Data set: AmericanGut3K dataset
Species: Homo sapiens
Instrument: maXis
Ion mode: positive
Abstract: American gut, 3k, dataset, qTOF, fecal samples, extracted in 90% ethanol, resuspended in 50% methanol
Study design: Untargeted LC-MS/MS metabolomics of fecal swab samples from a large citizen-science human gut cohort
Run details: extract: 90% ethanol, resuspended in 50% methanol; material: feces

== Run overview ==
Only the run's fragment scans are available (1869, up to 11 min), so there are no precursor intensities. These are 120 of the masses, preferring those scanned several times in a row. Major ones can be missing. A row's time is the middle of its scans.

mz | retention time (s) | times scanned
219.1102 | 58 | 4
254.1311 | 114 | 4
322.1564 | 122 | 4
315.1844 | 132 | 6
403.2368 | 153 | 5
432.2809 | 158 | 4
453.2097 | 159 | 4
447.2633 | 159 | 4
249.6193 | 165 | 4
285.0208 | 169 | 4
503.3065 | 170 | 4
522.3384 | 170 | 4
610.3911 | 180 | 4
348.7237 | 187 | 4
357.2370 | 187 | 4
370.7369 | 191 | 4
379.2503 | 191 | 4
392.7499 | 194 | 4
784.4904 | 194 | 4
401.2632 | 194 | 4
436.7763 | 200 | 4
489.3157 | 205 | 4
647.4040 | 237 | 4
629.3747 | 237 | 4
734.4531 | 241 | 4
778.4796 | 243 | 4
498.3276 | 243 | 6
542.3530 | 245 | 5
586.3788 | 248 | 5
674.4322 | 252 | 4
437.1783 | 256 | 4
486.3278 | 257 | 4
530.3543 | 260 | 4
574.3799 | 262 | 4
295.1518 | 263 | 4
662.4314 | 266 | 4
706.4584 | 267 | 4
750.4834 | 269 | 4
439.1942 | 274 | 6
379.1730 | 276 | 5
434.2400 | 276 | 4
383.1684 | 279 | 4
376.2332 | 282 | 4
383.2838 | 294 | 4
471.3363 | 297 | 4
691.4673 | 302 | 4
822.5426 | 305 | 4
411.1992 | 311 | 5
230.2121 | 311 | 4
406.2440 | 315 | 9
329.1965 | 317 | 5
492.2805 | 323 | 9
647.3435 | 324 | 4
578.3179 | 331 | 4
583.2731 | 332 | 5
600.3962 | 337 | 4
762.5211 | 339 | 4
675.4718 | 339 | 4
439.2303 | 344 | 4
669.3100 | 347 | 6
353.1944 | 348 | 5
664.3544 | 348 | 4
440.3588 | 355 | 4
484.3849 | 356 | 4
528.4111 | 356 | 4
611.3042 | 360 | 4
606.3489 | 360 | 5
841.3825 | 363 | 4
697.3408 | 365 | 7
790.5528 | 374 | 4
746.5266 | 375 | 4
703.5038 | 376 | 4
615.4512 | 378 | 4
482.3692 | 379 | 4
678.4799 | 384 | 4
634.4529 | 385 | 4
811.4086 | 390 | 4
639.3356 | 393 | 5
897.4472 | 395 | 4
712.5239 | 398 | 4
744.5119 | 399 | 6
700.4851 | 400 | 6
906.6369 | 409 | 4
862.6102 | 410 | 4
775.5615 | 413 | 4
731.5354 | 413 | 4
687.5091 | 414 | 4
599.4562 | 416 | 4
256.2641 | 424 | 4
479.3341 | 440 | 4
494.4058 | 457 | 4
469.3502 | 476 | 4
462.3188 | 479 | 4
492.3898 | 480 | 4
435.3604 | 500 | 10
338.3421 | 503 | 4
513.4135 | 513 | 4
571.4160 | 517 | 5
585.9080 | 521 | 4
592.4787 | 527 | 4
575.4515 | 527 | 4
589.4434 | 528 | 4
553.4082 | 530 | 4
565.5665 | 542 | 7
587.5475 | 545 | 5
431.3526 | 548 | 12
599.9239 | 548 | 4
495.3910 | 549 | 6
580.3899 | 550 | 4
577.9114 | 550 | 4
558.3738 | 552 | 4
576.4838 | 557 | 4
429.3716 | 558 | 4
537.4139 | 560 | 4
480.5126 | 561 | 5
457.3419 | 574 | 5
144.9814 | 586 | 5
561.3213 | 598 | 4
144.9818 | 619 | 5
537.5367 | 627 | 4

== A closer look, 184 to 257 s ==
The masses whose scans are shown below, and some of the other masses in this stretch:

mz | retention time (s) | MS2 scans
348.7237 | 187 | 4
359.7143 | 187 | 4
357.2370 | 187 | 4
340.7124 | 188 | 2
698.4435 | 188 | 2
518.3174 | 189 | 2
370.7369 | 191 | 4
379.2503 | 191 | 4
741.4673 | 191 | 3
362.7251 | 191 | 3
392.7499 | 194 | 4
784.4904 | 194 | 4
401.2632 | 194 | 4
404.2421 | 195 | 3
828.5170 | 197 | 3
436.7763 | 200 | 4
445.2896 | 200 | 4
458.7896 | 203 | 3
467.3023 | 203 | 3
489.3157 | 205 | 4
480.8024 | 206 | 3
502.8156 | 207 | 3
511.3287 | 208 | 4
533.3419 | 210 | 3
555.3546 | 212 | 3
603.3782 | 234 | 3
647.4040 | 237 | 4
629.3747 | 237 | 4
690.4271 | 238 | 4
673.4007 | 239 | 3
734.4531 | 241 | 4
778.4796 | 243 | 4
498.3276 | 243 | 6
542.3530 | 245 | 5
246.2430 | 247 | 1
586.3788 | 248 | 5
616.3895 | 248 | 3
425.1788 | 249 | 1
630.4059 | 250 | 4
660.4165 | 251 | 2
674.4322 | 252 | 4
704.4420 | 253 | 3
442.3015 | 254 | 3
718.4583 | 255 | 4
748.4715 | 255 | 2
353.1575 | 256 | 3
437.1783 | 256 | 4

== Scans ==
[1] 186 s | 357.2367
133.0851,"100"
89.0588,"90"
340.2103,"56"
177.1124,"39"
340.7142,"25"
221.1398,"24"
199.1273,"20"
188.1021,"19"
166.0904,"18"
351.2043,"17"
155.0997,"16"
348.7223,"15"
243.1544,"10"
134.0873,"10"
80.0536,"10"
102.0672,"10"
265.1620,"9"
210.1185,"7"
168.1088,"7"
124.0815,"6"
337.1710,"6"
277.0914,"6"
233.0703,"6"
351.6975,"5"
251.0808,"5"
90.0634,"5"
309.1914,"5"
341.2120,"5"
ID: Neutral losses: NH3 to 340.2103. Small ions: 89.0588 C4H9O2+. Possible markers: 89.0588 (polyethylene glycol unit). Candidate ion formulas, none certain: C18H33N2O5+ 0.55.

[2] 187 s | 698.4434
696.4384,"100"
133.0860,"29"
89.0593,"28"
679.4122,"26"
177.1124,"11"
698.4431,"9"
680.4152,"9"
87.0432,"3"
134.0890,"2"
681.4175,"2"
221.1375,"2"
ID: [M+NH4]+ of C30H62O16; best candidate, uncertain: HO-PEG15-OH, OCCOCCOCCOCCOCCOCCOCCOCCOCCOCCOCCOCCOCCOCCOCCO. What was isolated is the M+2 isotope of that ion. (p = 0.64)

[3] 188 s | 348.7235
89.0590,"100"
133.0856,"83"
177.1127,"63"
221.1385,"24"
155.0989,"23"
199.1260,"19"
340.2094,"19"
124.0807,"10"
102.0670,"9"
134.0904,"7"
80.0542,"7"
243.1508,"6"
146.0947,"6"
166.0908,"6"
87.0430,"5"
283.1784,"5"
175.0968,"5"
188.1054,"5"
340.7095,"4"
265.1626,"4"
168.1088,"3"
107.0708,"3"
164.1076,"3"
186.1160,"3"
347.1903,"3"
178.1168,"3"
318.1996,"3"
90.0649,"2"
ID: Small ions: 89.0590 C4H9O2+, 87.0430 C4H7O2+. Possible markers: 89.0590 (polyethylene glycol unit).

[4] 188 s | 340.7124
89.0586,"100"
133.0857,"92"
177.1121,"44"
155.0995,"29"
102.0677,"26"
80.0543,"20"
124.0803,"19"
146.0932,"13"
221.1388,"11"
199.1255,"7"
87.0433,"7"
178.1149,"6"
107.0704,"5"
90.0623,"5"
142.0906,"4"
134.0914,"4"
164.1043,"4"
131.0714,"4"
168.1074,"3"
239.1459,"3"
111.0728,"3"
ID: Small ions: 89.0586 C4H9O2+, 87.0433 C4H7O2+. Possible markers: 89.0586 (polyethylene glycol unit).

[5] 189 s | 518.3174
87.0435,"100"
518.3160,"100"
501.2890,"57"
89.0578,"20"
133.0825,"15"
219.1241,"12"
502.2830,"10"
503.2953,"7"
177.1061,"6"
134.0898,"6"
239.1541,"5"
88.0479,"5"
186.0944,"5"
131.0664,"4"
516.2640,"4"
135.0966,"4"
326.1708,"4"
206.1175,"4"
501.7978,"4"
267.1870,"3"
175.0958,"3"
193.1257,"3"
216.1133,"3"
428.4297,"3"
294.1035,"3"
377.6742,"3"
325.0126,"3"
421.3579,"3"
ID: Neutral losses: NH3 to 501.2890. Tentative composition C22H48NO12+. This scan alone may not settle the call. (p = 0.77).
Ranked candidates:
- NOCCOCCOCCOCCOCCOCCOCCOCCOCCOCCOCCO as [M+H]+ 0.10
- CC(=O)OCCOCCOCCOCCOCCOCCOCCOCCOCCOCCO as [M+NH4]+ (in silico) 0.04
- something else 0.86

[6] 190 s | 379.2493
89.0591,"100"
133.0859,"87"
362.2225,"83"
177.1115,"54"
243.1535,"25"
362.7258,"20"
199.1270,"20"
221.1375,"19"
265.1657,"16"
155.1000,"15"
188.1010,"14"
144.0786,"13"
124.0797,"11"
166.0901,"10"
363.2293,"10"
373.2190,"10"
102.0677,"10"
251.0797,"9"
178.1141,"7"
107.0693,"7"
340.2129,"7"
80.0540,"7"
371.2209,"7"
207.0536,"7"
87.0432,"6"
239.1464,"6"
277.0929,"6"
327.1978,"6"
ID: Tentative composition C22H35O5+. This scan alone may not settle the call. (p = 0.73)

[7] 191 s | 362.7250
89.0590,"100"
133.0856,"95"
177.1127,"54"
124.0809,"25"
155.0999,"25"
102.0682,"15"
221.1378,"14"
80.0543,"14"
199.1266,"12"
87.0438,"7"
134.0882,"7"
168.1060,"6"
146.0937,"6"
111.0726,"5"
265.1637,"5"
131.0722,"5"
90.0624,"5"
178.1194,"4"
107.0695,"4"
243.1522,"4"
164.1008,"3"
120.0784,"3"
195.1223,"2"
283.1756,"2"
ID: Small ions: 89.0590 C4H9O2+, 87.0438 C4H7O2+. Possible markers: 89.0590 (polyethylene glycol unit).

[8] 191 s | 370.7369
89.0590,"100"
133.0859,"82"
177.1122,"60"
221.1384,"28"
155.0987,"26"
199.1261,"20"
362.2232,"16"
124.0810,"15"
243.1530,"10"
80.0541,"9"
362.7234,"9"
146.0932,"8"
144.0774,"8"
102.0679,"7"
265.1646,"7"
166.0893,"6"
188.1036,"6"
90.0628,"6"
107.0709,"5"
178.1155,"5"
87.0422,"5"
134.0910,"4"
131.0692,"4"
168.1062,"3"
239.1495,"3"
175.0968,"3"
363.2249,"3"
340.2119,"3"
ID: Small ions: 107.0709 C4H11O3+, 89.0590 C4H9O2+. Possible markers: 89.0590 (polyethylene glycol unit).

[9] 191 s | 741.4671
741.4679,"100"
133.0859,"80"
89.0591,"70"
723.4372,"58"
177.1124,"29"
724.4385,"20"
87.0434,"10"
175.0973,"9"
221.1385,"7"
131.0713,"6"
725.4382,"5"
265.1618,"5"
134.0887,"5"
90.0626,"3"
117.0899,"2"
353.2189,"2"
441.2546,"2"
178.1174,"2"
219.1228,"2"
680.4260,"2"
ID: Small ions: 89.0591 C4H9O2+, 87.0434 C4H7O2+. Possible markers: 89.0591 (polyethylene glycol unit).

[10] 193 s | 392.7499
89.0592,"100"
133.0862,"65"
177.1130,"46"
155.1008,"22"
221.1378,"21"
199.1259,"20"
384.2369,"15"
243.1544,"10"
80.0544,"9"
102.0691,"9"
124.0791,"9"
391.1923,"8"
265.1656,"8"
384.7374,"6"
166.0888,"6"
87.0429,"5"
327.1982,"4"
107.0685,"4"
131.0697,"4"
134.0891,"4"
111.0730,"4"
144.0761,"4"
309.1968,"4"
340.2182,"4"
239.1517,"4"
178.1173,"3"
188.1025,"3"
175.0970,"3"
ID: Small ions: 89.0592 C4H9O2+, 87.0429 C4H7O2+. Possible markers: 89.0592 (polyethylene glycol unit).

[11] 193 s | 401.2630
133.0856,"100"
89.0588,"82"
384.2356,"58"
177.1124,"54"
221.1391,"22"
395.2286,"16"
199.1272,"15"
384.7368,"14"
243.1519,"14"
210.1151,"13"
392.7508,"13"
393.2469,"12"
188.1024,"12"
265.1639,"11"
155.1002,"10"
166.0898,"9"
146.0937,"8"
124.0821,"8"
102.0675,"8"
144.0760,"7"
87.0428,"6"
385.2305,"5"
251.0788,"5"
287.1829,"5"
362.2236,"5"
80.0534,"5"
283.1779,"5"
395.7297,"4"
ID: Neutral losses: NH3 to 384.2356. Tentative composition C20H37N2O6+. This scan alone may not settle the call. (p = 0.57)

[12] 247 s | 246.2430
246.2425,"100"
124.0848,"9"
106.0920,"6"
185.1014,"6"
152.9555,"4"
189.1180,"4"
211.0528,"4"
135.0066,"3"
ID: Tentative composition C14H32NO2+.

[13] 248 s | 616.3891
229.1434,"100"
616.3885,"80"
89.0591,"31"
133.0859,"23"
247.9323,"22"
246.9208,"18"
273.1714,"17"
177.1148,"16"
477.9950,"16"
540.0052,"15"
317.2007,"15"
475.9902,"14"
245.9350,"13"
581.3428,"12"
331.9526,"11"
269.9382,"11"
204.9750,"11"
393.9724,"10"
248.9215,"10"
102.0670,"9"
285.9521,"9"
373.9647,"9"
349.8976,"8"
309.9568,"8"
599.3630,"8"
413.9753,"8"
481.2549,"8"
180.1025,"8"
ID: Likely formula C28H54O13 ([M+NH4]+, ion C28H58NO13+). This scan alone may not settle the call. (p = 0.75)

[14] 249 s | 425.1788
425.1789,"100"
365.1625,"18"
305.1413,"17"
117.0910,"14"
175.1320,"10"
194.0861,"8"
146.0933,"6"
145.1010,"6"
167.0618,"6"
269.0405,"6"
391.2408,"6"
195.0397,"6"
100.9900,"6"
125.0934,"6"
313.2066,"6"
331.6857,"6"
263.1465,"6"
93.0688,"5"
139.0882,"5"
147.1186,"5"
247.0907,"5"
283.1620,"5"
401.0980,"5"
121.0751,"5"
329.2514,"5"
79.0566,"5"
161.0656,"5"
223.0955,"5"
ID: Tentative composition C19H30NaO9+. This ion alone may not settle the call.

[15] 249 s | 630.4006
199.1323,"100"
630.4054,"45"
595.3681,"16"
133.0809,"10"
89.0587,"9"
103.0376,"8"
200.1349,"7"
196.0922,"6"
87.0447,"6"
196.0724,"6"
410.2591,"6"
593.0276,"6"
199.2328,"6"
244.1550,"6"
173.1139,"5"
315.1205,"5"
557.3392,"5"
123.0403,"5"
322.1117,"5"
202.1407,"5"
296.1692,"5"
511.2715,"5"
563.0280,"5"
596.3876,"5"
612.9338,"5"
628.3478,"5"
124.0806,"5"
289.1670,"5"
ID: Small ions: 89.0587 C4H9O2+, 87.0447 C4H7O2+.

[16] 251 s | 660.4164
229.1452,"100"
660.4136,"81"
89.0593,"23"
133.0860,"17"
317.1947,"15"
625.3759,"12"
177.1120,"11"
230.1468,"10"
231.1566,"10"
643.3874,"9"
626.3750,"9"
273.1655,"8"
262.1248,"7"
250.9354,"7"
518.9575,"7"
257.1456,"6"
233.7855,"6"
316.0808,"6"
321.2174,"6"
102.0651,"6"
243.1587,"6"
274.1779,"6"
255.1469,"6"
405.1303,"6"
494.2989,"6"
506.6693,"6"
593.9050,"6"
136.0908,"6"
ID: Neutral losses: H2O + NH3 to 625.3759. Fragment formulas: 643.3874 C30H59O14+, 626.3750 C29H56NO13+, 625.3759 C30H57O13+, 317.1947 C16H29O6+, 243.1587 C13H23O4+, 89.0593 C4H9O2+. Tentative composition C30H62NO14+. (p = 0.57)

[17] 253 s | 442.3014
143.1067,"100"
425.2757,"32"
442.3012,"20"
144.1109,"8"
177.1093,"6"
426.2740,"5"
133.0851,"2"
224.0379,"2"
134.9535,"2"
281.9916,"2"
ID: Neutral losses: NH3 to 425.2757. Tentative composition C20H44NO9+. This ion alone may not settle the call. (p = 0.71)

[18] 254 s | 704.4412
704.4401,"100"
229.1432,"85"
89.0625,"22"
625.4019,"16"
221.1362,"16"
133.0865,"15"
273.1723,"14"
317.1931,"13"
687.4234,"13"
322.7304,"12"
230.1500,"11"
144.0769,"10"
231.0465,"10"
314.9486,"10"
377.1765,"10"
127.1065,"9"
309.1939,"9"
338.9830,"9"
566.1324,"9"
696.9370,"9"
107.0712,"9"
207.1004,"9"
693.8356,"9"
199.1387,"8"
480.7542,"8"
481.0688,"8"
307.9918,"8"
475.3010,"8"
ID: Likely formula C32H62O15 ([M+NH4]+, ion C32H66NO15+). This scan alone may not settle the call. (p = 0.82).
Ranked candidates for C32H62O15 [M+NH4]+:
- O=C(O)CCCCCCCCC(=O)OCCOCCOCCOCCOCCOCCOCCOCCOCCOCCOCCO (in silico) 0.10
- O=C(CCCCCCCCC(=O)OCCOCCOCCOCCOCCOCCO)OCCOCCOCCOCCOCCO (in silico) 0.03
- something else 0.87

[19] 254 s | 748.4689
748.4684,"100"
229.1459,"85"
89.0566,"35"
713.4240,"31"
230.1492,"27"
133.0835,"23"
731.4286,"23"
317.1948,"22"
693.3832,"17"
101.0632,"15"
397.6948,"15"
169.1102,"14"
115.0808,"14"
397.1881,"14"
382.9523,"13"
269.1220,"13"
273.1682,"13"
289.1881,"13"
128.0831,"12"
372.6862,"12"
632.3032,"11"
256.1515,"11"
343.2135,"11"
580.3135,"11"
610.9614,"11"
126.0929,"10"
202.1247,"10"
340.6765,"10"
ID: Ion formula C34H70NO16+; adduct and structure open. This scan alone may not settle the call.

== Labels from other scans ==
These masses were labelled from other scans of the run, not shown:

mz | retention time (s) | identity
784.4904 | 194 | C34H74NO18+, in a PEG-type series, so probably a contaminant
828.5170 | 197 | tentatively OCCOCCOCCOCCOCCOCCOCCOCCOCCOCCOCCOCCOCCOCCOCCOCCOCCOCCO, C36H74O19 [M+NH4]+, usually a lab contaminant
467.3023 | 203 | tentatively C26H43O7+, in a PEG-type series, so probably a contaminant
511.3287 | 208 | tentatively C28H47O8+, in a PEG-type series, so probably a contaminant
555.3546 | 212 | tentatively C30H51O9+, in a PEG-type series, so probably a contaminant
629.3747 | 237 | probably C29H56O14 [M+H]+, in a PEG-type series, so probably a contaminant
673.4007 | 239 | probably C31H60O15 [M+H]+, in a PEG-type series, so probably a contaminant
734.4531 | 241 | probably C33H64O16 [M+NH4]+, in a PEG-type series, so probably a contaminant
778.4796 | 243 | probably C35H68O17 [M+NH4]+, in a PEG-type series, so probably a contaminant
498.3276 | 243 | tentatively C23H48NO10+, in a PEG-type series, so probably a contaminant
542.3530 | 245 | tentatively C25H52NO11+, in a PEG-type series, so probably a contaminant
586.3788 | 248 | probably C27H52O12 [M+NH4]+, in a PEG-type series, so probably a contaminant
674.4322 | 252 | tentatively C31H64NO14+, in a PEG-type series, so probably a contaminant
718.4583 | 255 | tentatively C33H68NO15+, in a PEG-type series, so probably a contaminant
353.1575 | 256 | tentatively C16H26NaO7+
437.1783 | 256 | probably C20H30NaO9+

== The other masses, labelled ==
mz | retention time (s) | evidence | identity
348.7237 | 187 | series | probably a PEG-type polymer or detergent, one of a series with steps of C2H4O
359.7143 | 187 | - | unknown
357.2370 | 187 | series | probably a PEG-type polymer or detergent, one of a series with steps of C2H4O
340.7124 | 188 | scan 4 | unknown
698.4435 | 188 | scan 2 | perhaps an isotope peak of C30H66NO16+, in a PEG-type series, so probably a contaminant
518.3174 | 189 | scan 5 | tentatively C22H48NO12+
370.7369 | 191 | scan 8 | unknown
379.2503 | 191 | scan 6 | tentatively C22H35O5+, in a PEG-type series, so probably a contaminant
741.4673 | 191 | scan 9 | unknown
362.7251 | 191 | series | probably a PEG-type polymer or detergent, one of a series with steps of C2H4O
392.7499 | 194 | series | probably a PEG-type polymer or detergent, one of a series with steps of C2H4O
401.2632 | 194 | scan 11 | tentatively C20H37N2O6+
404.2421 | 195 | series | probably a PEG-type polymer or detergent, one of a series with steps of C2H4O
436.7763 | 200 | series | probably a PEG-type polymer or detergent, one of a series with steps of C2H4O
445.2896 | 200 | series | probably a PEG-type polymer or detergent, one of a series with steps of C2H4O
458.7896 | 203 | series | probably a PEG-type polymer or detergent, one of a series with steps of C2H4O
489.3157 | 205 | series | probably a PEG-type polymer or detergent, one of a series with steps of C2H4O
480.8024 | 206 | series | probably a PEG-type polymer or detergent, one of a series with steps of C2H4O
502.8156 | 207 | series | probably a PEG-type polymer or detergent, one of a series with steps of C2H4O
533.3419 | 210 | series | probably a PEG-type polymer or detergent, one of a series with steps of C2H4O
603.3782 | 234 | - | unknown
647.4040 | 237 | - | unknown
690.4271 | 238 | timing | probably [M+NH4]+ of the molecule that gives 673.4007 (C31H60O15), in a PEG-type series, so probably a contaminant
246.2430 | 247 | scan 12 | tentatively C14H32NO2+
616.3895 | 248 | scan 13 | probably C28H54O13 [M+NH4]+, in a PEG-type series, so probably a contaminant
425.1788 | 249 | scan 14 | tentatively C19H30NaO9+
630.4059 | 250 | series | probably a PEG-type polymer or detergent, one of a series with steps of C2H4O
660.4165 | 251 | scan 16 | tentatively C30H62NO14+, in a PEG-type series, so probably a contaminant
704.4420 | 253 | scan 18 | probably C32H62O15 [M+NH4]+, in a PEG-type series, so probably a contaminant
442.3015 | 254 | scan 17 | tentatively C20H44NO9+, in a PEG-type series, so probably a contaminant
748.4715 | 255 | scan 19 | probably C34H70NO16+, in a PEG-type series, so probably a contaminant

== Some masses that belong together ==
- At 239 s, 2 masses probably come from one molecule, C31H60O15, in a PEG-type series, so probably a contaminant: 673.4007 [M+H]+ and 690.4271 [M+NH4]+.